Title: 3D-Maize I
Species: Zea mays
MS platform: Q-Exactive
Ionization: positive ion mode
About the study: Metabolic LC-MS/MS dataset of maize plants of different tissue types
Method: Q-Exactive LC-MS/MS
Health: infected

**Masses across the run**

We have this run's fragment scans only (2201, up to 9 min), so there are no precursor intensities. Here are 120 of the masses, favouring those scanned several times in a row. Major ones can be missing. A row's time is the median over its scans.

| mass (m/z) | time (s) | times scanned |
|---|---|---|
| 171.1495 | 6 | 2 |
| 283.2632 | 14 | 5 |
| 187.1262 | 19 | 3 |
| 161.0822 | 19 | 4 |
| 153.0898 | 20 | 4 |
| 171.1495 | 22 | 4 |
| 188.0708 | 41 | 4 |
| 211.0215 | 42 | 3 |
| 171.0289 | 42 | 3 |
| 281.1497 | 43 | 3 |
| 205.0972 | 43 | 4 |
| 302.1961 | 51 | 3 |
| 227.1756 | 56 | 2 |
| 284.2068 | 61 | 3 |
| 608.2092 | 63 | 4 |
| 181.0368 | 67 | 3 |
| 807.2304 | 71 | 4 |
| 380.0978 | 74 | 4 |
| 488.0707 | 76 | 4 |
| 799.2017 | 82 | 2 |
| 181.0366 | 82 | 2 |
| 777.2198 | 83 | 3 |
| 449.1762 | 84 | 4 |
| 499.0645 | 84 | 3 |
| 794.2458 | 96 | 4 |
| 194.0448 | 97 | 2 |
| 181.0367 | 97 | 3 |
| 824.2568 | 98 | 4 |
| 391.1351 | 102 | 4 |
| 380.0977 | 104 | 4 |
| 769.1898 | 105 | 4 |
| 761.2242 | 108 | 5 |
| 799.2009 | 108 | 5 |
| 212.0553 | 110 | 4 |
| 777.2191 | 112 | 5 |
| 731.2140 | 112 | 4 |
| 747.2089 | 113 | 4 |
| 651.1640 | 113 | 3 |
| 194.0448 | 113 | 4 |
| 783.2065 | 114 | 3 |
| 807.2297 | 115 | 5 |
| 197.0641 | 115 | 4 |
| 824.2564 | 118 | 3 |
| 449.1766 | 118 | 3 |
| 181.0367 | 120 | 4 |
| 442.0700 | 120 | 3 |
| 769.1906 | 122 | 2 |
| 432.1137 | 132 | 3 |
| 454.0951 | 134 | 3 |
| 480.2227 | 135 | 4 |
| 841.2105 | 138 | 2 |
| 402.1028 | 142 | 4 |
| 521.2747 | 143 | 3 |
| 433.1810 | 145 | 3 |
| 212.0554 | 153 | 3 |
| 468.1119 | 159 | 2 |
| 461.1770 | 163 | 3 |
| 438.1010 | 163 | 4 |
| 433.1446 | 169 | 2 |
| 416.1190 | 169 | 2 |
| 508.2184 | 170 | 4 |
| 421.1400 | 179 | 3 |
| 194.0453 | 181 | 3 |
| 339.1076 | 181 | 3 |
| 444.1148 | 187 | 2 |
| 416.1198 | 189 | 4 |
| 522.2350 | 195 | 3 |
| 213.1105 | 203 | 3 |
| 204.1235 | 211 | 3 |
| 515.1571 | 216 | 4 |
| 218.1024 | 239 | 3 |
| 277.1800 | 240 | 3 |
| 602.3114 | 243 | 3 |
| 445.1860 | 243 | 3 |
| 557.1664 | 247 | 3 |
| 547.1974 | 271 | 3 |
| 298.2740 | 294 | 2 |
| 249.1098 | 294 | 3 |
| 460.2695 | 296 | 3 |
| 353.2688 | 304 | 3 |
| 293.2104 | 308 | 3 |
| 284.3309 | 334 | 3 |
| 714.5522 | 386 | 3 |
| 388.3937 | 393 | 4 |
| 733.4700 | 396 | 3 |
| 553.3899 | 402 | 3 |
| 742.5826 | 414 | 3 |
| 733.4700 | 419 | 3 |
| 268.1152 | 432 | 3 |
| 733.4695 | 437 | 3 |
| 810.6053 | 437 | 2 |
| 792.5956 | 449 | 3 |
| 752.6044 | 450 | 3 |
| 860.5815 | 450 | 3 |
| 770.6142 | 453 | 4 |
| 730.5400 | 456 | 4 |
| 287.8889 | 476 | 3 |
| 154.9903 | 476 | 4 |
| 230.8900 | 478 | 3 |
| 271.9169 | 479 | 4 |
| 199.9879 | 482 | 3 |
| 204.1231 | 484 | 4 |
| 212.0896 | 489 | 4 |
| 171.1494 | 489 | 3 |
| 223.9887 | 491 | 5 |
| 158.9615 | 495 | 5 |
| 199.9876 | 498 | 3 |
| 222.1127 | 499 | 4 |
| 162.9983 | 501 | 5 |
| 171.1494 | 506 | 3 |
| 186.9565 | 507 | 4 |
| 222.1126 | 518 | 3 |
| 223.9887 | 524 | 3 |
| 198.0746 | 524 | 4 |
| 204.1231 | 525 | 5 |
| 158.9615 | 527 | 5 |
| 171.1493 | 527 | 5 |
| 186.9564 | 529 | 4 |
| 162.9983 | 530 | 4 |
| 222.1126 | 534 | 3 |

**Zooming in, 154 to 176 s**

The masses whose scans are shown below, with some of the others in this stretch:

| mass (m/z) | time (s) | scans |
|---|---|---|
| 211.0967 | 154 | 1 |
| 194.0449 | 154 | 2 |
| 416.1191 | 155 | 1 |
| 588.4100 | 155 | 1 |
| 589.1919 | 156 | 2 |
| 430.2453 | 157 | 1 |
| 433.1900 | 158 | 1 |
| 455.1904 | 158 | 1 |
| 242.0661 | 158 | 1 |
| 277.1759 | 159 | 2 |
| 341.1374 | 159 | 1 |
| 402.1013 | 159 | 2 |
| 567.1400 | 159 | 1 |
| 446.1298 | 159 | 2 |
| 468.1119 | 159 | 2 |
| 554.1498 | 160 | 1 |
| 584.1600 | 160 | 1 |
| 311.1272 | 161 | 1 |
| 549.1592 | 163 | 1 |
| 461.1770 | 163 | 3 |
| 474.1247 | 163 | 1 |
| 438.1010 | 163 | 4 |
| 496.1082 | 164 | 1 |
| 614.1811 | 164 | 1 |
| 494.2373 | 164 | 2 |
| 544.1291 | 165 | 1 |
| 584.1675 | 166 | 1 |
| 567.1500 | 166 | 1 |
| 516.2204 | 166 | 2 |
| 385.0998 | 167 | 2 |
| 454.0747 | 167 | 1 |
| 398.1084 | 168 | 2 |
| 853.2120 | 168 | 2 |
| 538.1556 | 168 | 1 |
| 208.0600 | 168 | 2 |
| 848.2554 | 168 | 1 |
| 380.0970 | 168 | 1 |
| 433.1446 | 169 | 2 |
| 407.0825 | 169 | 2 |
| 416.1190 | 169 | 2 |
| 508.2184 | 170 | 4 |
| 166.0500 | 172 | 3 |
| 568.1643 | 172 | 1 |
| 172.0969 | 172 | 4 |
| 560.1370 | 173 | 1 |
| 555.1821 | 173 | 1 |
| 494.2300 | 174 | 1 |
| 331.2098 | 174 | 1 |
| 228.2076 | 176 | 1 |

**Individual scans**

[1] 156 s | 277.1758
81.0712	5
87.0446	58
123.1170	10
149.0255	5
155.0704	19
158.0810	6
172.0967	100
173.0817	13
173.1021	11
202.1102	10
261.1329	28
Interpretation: Ion formula probably C12H25N2O5+.
Peak formulas, by exact mass: m/z 87.0446 C4H7O2+ (C8H18N2O3 lost); m/z 123.1170 C9H15+ (C3H10N2O5 lost); m/z 158.0810 C7H12NO3+ (C5H13NO2 lost); m/z 172.0967 C8H14NO3+ (C4H11NO2 lost); m/z 173.0817 C8H13O4+ (C4H12N2O lost)

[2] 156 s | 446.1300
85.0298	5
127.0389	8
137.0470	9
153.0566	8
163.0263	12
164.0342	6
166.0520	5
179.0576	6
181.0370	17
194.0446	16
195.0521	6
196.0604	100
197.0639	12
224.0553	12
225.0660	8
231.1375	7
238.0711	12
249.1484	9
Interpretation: Likely formula C18H23NO12 ([M+H]+, ion C18H24NO12+).
Peak formulas, by exact mass: m/z 127.0389 C6H7O3+; m/z 163.0263 C8H5NO3+•; m/z 164.0342 C8H6NO3+; m/z 181.0370 C8H7NO4+•; m/z 194.0446 C9H8NO4+; m/z 196.0604 C9H10NO4+; m/z 224.0553 C10H10NO5+; m/z 231.1375 C15H19O2+; m/z 238.0711 C11H12NO5+; m/z 249.1484 C15H21O3+ (C3H3NO9 lost)

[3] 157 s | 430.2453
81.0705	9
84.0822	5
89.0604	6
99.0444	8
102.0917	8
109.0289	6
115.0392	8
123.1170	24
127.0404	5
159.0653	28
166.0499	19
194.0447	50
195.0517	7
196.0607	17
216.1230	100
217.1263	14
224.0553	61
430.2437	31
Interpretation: Ion formula probably C21H36NO8+. This ion alone may not settle the call.
Peak formulas, by exact mass: m/z 81.0705 C6H9+; m/z 89.0604 C4H9O2+; m/z 99.0444 C5H7O2+; m/z 102.0917 C5H12NO+; m/z 109.0289 C6H5O2+; m/z 115.0392 C5H7O3+; m/z 123.1170 C9H15+; m/z 159.0653 C7H11O4+; m/z 166.0499 C8H8NO3+; m/z 194.0447 C9H8NO4+; m/z 196.0607 C9H10NO4+; m/z 216.1230 C10H18NO4+; m/z 224.0553 C10H10NO5+; m/z 430.2437 precursor

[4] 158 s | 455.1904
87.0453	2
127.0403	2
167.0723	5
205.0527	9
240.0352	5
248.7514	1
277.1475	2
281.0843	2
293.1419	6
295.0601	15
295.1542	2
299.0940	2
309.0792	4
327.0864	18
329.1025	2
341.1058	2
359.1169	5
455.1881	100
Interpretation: Ion formula probably C20H32NaO10+. This ion alone may not settle the call.

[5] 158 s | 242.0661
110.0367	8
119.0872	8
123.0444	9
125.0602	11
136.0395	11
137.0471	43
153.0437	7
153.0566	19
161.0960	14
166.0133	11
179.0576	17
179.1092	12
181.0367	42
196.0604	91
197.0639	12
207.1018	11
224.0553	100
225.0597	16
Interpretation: Composition C10H12NO6+; not identified further.
Peak formulas, by exact mass: m/z 123.0444 C7H7O2+ (C3H5NO4 lost); m/z 125.0602 C7H9O2+ (C3H3NO4 lost); m/z 136.0395 C7H6NO2+ (C3H6O4 lost); m/z 137.0471 C7H7NO2+•; m/z 166.0133 C7H4NO4+ (C3H8O2 lost); m/z 179.0576 C9H9NO3+•; m/z 181.0367 C8H7NO4+•; m/z 196.0604 C9H10NO4+ (CH2O2 lost); m/z 224.0553 C10H10NO5+ (H2O lost)

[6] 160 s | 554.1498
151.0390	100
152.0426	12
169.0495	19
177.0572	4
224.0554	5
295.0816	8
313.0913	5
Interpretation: Ion formula probably C24H28NO14+.
Peak formulas, by exact mass: m/z 151.0390 C8H7O3+; m/z 169.0495 C8H9O4+; m/z 224.0554 C10H10NO5+; m/z 295.0816 C14H15O7+; m/z 313.0913 C14H17O8+

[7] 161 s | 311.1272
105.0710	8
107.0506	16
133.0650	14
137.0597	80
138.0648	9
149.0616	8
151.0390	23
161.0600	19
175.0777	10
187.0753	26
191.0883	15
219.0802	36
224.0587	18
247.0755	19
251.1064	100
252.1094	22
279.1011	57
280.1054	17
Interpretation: Ion formula probably C19H19O4+. This scan alone may not settle the call.
Peak formulas, by exact mass: m/z 105.0710 C8H9+; m/z 133.0650 C9H9O+ (C10H10O3 lost); m/z 137.0597 C8H9O2+ (C11H10O2 lost); m/z 151.0390 C8H7O3+ (C11H12O lost); m/z 161.0600 C10H9O2+ (C9H10O2 lost); m/z 187.0753 C12H11O2+ (C7H8O2 lost); m/z 219.0802 C16H11O+ (C3H8O3 lost); m/z 247.0755 C17H11O2+; m/z 251.1064 C17H15O2+ (C2H4O2 lost); m/z 279.1011 C18H15O3+ (CH4O lost)

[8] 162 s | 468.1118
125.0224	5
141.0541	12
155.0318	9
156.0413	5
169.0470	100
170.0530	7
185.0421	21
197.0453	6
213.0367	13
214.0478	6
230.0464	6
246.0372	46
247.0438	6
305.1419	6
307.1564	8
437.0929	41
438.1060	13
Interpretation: Elutes with scan 2, and the two masses fit one molecule, C18H23NO12, as [M+H]+ there and [M+Na]+ here. That would make the ion C18H23NNaO12+.
Peak formulas, by exact mass: m/z 141.0541 C7H9O3+; m/z 155.0318 C5H8NaO4+; m/z 169.0470 C6H10NaO4+; m/z 185.0421 C6H10NaO5+; m/z 197.0453 C9H9O5+; m/z 213.0367 C7H10NaO6+; m/z 214.0478 C10H9NNaO3+; m/z 230.0464 C12H8NO4+; m/z 246.0372 C10H9NNaO5+; m/z 247.0438 C7H12NaO8+; m/z 437.0929 C17H20NNaO11+•

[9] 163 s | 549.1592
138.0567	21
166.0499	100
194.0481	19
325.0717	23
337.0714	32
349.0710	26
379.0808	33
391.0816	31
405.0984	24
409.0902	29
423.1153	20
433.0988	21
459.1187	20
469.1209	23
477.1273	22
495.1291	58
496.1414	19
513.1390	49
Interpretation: Composition C26H29O13+; not identified further. Much of the strong signal is not assigned to this ion.

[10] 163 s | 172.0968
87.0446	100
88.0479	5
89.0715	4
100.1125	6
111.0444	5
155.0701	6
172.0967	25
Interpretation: Composition C8H14NO3+; not identified further.
Peak formulas, by exact mass: m/z 87.0446 C4H7O2+ (C4H7NO lost); m/z 100.1125 C6H14N+ (C2O3 lost); m/z 111.0444 C6H7O2+ (C2H7NO lost); m/z 155.0701 C8H11O3+ (NH3 lost); m/z 172.0967 precursor

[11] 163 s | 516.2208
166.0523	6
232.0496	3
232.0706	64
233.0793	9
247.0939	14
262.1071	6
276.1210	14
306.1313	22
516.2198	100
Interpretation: Likely formula C25H35NO9 ([M+Na]+, ion C25H35NNaO9+).
Peak formulas, by exact mass: m/z 232.0706 C11H13NaO4+•; m/z 233.0793 C11H14NaO4+; m/z 247.0939 C12H16NaO4+; m/z 276.1210 C13H19NNaO4+; m/z 306.1313 C14H21NNaO5+; m/z 516.2198 precursor
Structure candidates for C25H35NO9 [M+Na]+, most likely first: COc1cc(C(NCCO)C(CO)Oc2c(OC)cc(C=CCO)cc2OC)cc(OC)c1OC: 0.44; COc1cc(C(C(CO)Oc2c(OC)cc(C=CCO)cc2OC)N(C)CCO)cc(OC)c1O (in silico): 0.04; not listed: 0.52

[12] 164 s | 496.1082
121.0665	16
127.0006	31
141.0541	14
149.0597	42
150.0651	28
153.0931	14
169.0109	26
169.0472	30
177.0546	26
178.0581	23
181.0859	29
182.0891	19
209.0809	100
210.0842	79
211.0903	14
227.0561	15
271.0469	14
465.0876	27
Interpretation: Likely formula C19H23NO13 ([M+Na]+, ion C19H23NNaO13+). This ion alone may not settle the call.
Peak formulas, by exact mass: m/z 127.0006 C3H4NaO4+; m/z 141.0541 C7H9O3+; m/z 149.0597 C9H9O2+; m/z 169.0109 C5H6NaO5+; m/z 169.0472 C6H10NaO4+; m/z 177.0546 C10H9O3+; m/z 181.0859 C10H13O3+; m/z 209.0809 C11H13O4+; m/z 227.0561 C10H11O6+; m/z 271.0469 C11H11O8+; m/z 465.0876 C18H20NNaO12+•

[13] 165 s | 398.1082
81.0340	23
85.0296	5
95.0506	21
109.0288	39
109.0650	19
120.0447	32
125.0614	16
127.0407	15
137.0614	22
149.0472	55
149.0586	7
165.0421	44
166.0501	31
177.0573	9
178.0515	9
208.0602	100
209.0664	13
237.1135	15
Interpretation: Composition C17H20NO10+; not identified further. This ion alone may not settle the call.
Peak formulas, by exact mass: m/z 81.0340 C5H5O+; m/z 85.0296 C4H5O2+; m/z 109.0288 C6H5O2+; m/z 109.0650 C7H9O+; m/z 120.0447 C7H6NO+; m/z 149.0472 C8H7NO2+•; m/z 165.0421 C8H7NO3+•; m/z 166.0501 C8H8NO3+; m/z 208.0602 C10H10NO4+ (C7H10O6 lost); m/z 237.1135 C13H17O4+ (C4H3NO6 lost)

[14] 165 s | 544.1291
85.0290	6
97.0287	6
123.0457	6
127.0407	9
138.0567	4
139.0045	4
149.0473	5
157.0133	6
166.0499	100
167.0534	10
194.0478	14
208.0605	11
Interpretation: Fragments with one fitting formula: 97.0287 C5H5O2+, 85.0290 C4H5O2+.

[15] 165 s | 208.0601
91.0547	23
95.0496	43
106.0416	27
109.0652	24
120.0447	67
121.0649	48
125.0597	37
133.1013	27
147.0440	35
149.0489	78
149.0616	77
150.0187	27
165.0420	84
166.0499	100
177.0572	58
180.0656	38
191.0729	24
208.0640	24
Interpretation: Composition C10H10NO4+; not identified further. This ion alone may not settle the call.
Peak formulas, by exact mass: m/z 91.0547 C7H7+ (C3H3NO4 lost); m/z 95.0496 C6H7O+ (C4H3NO3 lost); m/z 106.0416 C7H6O+•; m/z 109.0652 C7H9O+ (C3HNO3 lost); m/z 120.0447 C7H6NO+ (C3H4O3 lost); m/z 121.0649 C8H9O+ (C2HNO3 lost); m/z 125.0597 C7H9O2+ (C3HNO2 lost); m/z 147.0440 C9H7O2+ (CH3NO2 lost); m/z 150.0187 C7H4NO3+ (C3H6O lost); m/z 165.0420 C8H7NO3+•; m/z 166.0499 C8H8NO3+ (C2H2O lost); m/z 180.0656 C9H10NO3+ (CO lost)

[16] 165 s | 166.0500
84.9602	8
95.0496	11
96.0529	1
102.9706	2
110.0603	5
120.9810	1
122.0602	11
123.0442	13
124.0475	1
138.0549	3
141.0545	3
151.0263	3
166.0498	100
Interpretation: Composition C8H8NO3+; not identified further. Possibly formed in the source.
Peak formulas, by exact mass: m/z 95.0496 C6H7O+ (C2HNO2 lost); m/z 110.0603 C6H8NO+ (C2O2 lost); m/z 122.0602 C7H8NO+ (CO2 lost); m/z 123.0442 C7H7O2+ (HNCO lost); m/z 138.0549 C7H8NO2+ (CO lost); m/z 151.0263 C7H5NO3+•; m/z 166.0498 precursor

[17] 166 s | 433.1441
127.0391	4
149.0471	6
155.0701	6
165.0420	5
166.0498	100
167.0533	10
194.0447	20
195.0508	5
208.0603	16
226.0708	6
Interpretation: Ion formula probably C17H25N2O11+.
Peak formulas, by exact mass: m/z 127.0391 C6H7O3+; m/z 155.0701 C8H11O3+; m/z 166.0498 C8H8NO3+; m/z 194.0447 C9H8NO4+; m/z 208.0603 C10H10NO4+; m/z 226.0708 C10H12NO5+

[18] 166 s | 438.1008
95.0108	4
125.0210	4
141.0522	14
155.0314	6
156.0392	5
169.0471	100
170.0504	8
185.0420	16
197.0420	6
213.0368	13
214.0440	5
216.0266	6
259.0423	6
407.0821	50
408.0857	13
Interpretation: Likely formula C17H21NO11 ([M+Na]+, ion C17H21NNaO11+). This ion alone may not settle the call.
Peak formulas, by exact mass: m/z 95.0108 C3H4NaO2+; m/z 125.0210 C4H6NaO3+; m/z 141.0522 C5H10NaO3+; m/z 155.0314 C5H8NaO4+; m/z 169.0471 C6H10NaO4+; m/z 185.0420 C6H10NaO5+; m/z 197.0420 C7H10NaO5+; m/z 213.0368 C7H10NaO6+; m/z 216.0266 C9H7NNaO4+; m/z 259.0423 C8H12NaO8+ (C9H9NO3 lost); m/z 407.0821 C16H18NNaO10+•

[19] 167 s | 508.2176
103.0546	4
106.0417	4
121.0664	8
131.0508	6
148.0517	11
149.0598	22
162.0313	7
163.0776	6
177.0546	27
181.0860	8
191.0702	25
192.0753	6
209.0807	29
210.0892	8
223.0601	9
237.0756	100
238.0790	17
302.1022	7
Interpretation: Likely formula C25H30O10 ([M+NH4]+, ion C25H34NO10+).
Peak formulas, by exact mass: m/z 103.0546 C8H7+; m/z 148.0517 C9H8O2+•; m/z 149.0598 C9H9O2+; m/z 177.0546 C10H9O3+; m/z 181.0860 C10H13O3+; m/z 191.0702 C11H11O3+; m/z 209.0807 C11H13O4+; m/z 223.0601 C11H11O5+; m/z 237.0756 C12H13O5+; m/z 302.1022 C16H16NO5+

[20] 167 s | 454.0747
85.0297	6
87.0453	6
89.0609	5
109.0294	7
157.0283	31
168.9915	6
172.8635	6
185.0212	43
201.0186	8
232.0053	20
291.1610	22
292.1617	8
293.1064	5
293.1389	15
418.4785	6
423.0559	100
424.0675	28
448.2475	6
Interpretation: Elutes with scan 18, and the two masses fit one molecule, C17H21NO11, as [M+Na]+ there and [M+K]+ here. So this ion is probably C17H21KNO11+.
Peak formulas, by exact mass: m/z 89.0609 C4H9O2+; m/z 109.0294 C6H5O2+; m/z 185.0212 C6H10KO4+; m/z 423.0559 C16H18KNO10+•; m/z 424.0675 C16H19KNO10+ (CH2O lost)

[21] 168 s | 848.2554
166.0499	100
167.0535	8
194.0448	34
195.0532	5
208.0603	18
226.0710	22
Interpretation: Likely formula C17H21NO11 ([2M+NH4]+, ion C34H46N3O22+). This ion alone may not settle the call.
Peak formulas, by exact mass: m/z 166.0499 C8H8NO3+; m/z 194.0448 C9H8NO4+; m/z 208.0603 C10H10NO4+; m/z 226.0710 C10H12NO5+

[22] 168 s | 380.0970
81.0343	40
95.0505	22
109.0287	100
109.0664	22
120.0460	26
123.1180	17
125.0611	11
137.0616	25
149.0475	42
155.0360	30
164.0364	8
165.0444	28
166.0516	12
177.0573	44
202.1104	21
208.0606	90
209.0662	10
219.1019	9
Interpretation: Fragments with one fitting formula: 123.1180 C9H15+, 81.0343 C5H5O+.

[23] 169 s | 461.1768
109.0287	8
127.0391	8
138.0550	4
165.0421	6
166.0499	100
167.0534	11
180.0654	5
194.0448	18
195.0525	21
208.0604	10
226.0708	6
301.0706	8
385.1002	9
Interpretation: Likely formula C19H25NO11 ([M+NH4]+, ion C19H29N2O11+).
Peak formulas, by exact mass: m/z 109.0287 C6H5O2+; m/z 127.0391 C6H7O3+; m/z 138.0550 C7H8NO2+; m/z 166.0499 C8H8NO3+; m/z 180.0654 C9H10NO3+; m/z 194.0448 C9H8NO4+; m/z 195.0525 C9H9NO4+•; m/z 208.0604 C10H10NO4+; m/z 226.0708 C10H12NO5+; m/z 301.0706 C16H13O6+

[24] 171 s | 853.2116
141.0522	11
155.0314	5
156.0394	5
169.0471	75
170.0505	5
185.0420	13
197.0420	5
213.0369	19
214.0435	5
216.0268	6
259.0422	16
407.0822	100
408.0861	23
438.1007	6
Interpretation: Elutes with scan 18, and together they fit one molecule, C17H21NO11, as [M+Na]+ there and [2M+Na]+ here. The ion is then C34H42N2NaO22+.
Peak formulas, by exact mass: m/z 141.0522 C5H10NaO3+; m/z 155.0314 C5H8NaO4+; m/z 169.0471 C6H10NaO4+; m/z 185.0420 C6H10NaO5+; m/z 216.0268 C9H7NNaO4+

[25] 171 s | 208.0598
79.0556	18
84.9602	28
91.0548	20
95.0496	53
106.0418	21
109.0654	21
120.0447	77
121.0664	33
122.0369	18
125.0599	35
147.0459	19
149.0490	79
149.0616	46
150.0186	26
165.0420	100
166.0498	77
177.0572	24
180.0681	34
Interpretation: Ion formula probably C10H10NO4+. This ion alone may not settle the call.
Peak formulas, by exact mass: m/z 91.0548 C7H7+ (C3H3NO4 lost); m/z 95.0496 C6H7O+ (C4H3NO3 lost); m/z 106.0418 C7H6O+•; m/z 109.0654 C7H9O+ (C3HNO3 lost); m/z 120.0447 C7H6NO+ (C3H4O3 lost); m/z 122.0369 C7H6O2+•; m/z 125.0599 C7H9O2+ (C3HNO2 lost); m/z 150.0186 C7H4NO3+ (C3H6O lost); m/z 165.0420 C8H7NO3+•; m/z 166.0498 C8H8NO3+ (C2H2O lost)

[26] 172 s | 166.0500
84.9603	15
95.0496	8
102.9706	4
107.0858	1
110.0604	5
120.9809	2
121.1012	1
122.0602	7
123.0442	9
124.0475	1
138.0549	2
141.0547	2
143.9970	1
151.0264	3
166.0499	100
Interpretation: Composition C8H8NO3+; not identified further. This scan alone may not settle the call.
Peak formulas, by exact mass: m/z 95.0496 C6H7O+ (C2HNO2 lost); m/z 110.0604 C6H8NO+ (C2O2 lost); m/z 122.0602 C7H8NO+ (CO2 lost); m/z 123.0442 C7H7O2+ (HNCO lost); m/z 138.0549 C7H8NO2+ (CO lost); m/z 151.0264 C7H5NO3+•; m/z 166.0499 precursor

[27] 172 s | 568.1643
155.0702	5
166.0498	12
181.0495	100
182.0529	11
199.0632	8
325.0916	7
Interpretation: Ion formula probably C25H30NO14+.
Peak formulas, by exact mass: m/z 155.0702 C8H11O3+; m/z 166.0498 C8H8NO3+; m/z 181.0495 C9H9O4+; m/z 325.0916 C15H17O8+

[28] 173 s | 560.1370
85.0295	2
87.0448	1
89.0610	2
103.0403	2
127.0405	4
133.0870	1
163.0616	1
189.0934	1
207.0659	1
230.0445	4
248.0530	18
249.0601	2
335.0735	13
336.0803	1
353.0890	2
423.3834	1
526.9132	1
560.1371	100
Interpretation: Likely formula C24H27NO13 ([M+Na]+, ion C24H27NNaO13+).
Peak formulas, by exact mass: m/z 85.0295 C4H5O2+; m/z 87.0448 C4H7O2+; m/z 127.0405 C7H6NNa+•; m/z 133.0870 C6H13O3+; m/z 163.0616 C6H11O5+; m/z 207.0659 C11H11O4+; m/z 230.0445 C12H8NO4+; m/z 248.0530 C10H11NNaO5+; m/z 335.0735 C14H16NaO8+; m/z 353.0890 C16H17O9+; m/z 560.1371 precursor

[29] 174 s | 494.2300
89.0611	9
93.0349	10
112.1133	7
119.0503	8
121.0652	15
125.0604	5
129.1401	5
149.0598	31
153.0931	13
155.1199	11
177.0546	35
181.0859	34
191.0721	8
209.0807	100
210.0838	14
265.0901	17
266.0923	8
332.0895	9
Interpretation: Fragments with one fitting formula: 125.0604 C7H9O2+, 121.0652 C8H9O+, 112.1133 C7H14N+.

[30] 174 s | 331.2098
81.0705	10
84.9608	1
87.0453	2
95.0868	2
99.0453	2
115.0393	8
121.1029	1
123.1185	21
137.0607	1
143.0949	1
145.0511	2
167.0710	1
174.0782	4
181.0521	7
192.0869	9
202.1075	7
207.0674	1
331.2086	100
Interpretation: Ion formula probably C15H32NaO6+. This ion alone may not settle the call.

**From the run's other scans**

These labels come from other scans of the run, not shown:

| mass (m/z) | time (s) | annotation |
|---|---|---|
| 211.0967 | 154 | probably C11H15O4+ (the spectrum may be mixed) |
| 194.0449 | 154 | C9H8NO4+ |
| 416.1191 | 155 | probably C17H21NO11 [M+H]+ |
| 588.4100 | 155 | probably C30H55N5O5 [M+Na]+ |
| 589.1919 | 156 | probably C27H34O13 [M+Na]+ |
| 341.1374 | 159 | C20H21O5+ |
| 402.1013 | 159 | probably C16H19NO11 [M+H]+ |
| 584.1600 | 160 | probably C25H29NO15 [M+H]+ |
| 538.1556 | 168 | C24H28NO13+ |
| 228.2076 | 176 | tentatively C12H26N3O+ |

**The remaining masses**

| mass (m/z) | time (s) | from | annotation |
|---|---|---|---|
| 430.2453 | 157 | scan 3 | tentatively C21H36NO8+ |
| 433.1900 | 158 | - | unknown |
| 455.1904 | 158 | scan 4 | tentatively C20H32NaO10+ |
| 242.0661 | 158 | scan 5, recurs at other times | C10H12NO6+ (perhaps background, or a peak's tail) |
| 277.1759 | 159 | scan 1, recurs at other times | tentatively C12H25N2O5+ (perhaps background, or a peak's tail) |
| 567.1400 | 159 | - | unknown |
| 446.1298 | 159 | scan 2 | probably C18H23NO12 [M+H]+ |
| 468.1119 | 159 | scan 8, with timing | probably [M+Na]+ of the molecule that gives 446.1298 (C18H23NO12) |
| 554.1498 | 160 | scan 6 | tentatively C24H28NO14+ |
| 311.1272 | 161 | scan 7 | tentatively C19H19O4+ |
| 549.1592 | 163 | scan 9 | probably C26H29O13+ (the spectrum may be mixed) |
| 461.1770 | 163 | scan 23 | probably C19H25NO11 [M+NH4]+ |
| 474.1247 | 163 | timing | probably [M+H]+ of the molecule that gives 496.1082 (C19H23NO13) |
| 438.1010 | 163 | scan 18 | probably C17H21NO11 [M+Na]+ |
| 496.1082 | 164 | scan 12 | probably C19H23NO13 [M+Na]+ |
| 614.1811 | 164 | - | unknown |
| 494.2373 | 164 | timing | probably [M+H]+ of the molecule that gives 516.2204 (C25H35NO9) |
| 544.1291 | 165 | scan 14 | unknown |
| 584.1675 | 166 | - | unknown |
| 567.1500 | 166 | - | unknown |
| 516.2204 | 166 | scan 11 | probably C25H35NO9 [M+Na]+ |
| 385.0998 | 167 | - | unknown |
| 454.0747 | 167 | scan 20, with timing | probably [M+K]+ of the molecule that gives 438.1010 (C17H21NO11) |
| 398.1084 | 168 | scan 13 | probably C17H20NO10+ |
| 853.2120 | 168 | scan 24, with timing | probably [2M+Na]+ of the molecule that gives 438.1010 (C17H21NO11) |
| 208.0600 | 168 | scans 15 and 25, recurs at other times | probably C10H10NO4+ (perhaps background, or a peak's tail) |
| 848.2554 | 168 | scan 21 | probably C17H21NO11 [2M+NH4]+ |
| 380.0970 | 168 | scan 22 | unknown |
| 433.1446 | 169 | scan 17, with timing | probably [M+NH4]+ of the molecule that gives 848.2554 (C17H21NO11) |
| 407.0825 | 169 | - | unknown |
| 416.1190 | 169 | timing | probably [M+H]+ of the molecule that gives 848.2554 (C17H21NO11) |
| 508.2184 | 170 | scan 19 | probably C25H30O10 [M+NH4]+ |
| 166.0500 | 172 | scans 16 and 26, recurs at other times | C8H8NO3+ (perhaps background, or a peak's tail) |
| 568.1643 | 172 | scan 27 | tentatively C25H30NO14+ |
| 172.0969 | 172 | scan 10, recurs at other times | C8H14NO3+ (perhaps background, or a peak's tail) |
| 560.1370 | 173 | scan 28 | probably C24H27NO13 [M+Na]+ |
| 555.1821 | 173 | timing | probably [M+NH4]+ of the molecule that gives 560.1370 (C24H27NO13) |
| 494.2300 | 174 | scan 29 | unknown |
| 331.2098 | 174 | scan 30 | tentatively C15H32NaO6+ |

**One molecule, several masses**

- At 159 s, 2 masses probably come from one molecule, C18H23NO12: 446.1298 [M+H]+ and 468.1119 [M+Na]+.
- At 163 s, 3 masses probably come from one molecule, C17H21NO11: 438.1010 [M+Na]+, 454.0747 [M+K]+ and 853.2120 [2M+Na]+.
- At 164 s, 2 masses probably come from one molecule, C19H23NO13: 496.1082 [M+Na]+ and 474.1247 [M+H]+.
- At 166 s, 2 masses probably come from one molecule, C25H35NO9: 516.2204 [M+Na]+ and 494.2373 [M+H]+.
- At 168 s, 3 masses probably come from one molecule, C17H21NO11: 848.2554 [2M+NH4]+, 416.1190 [M+H]+ and 433.1446 [M+NH4]+.
- At 173 s, 2 masses probably come from one molecule, C24H27NO13: 560.1370 [M+Na]+ and 555.1821 [M+NH4]+.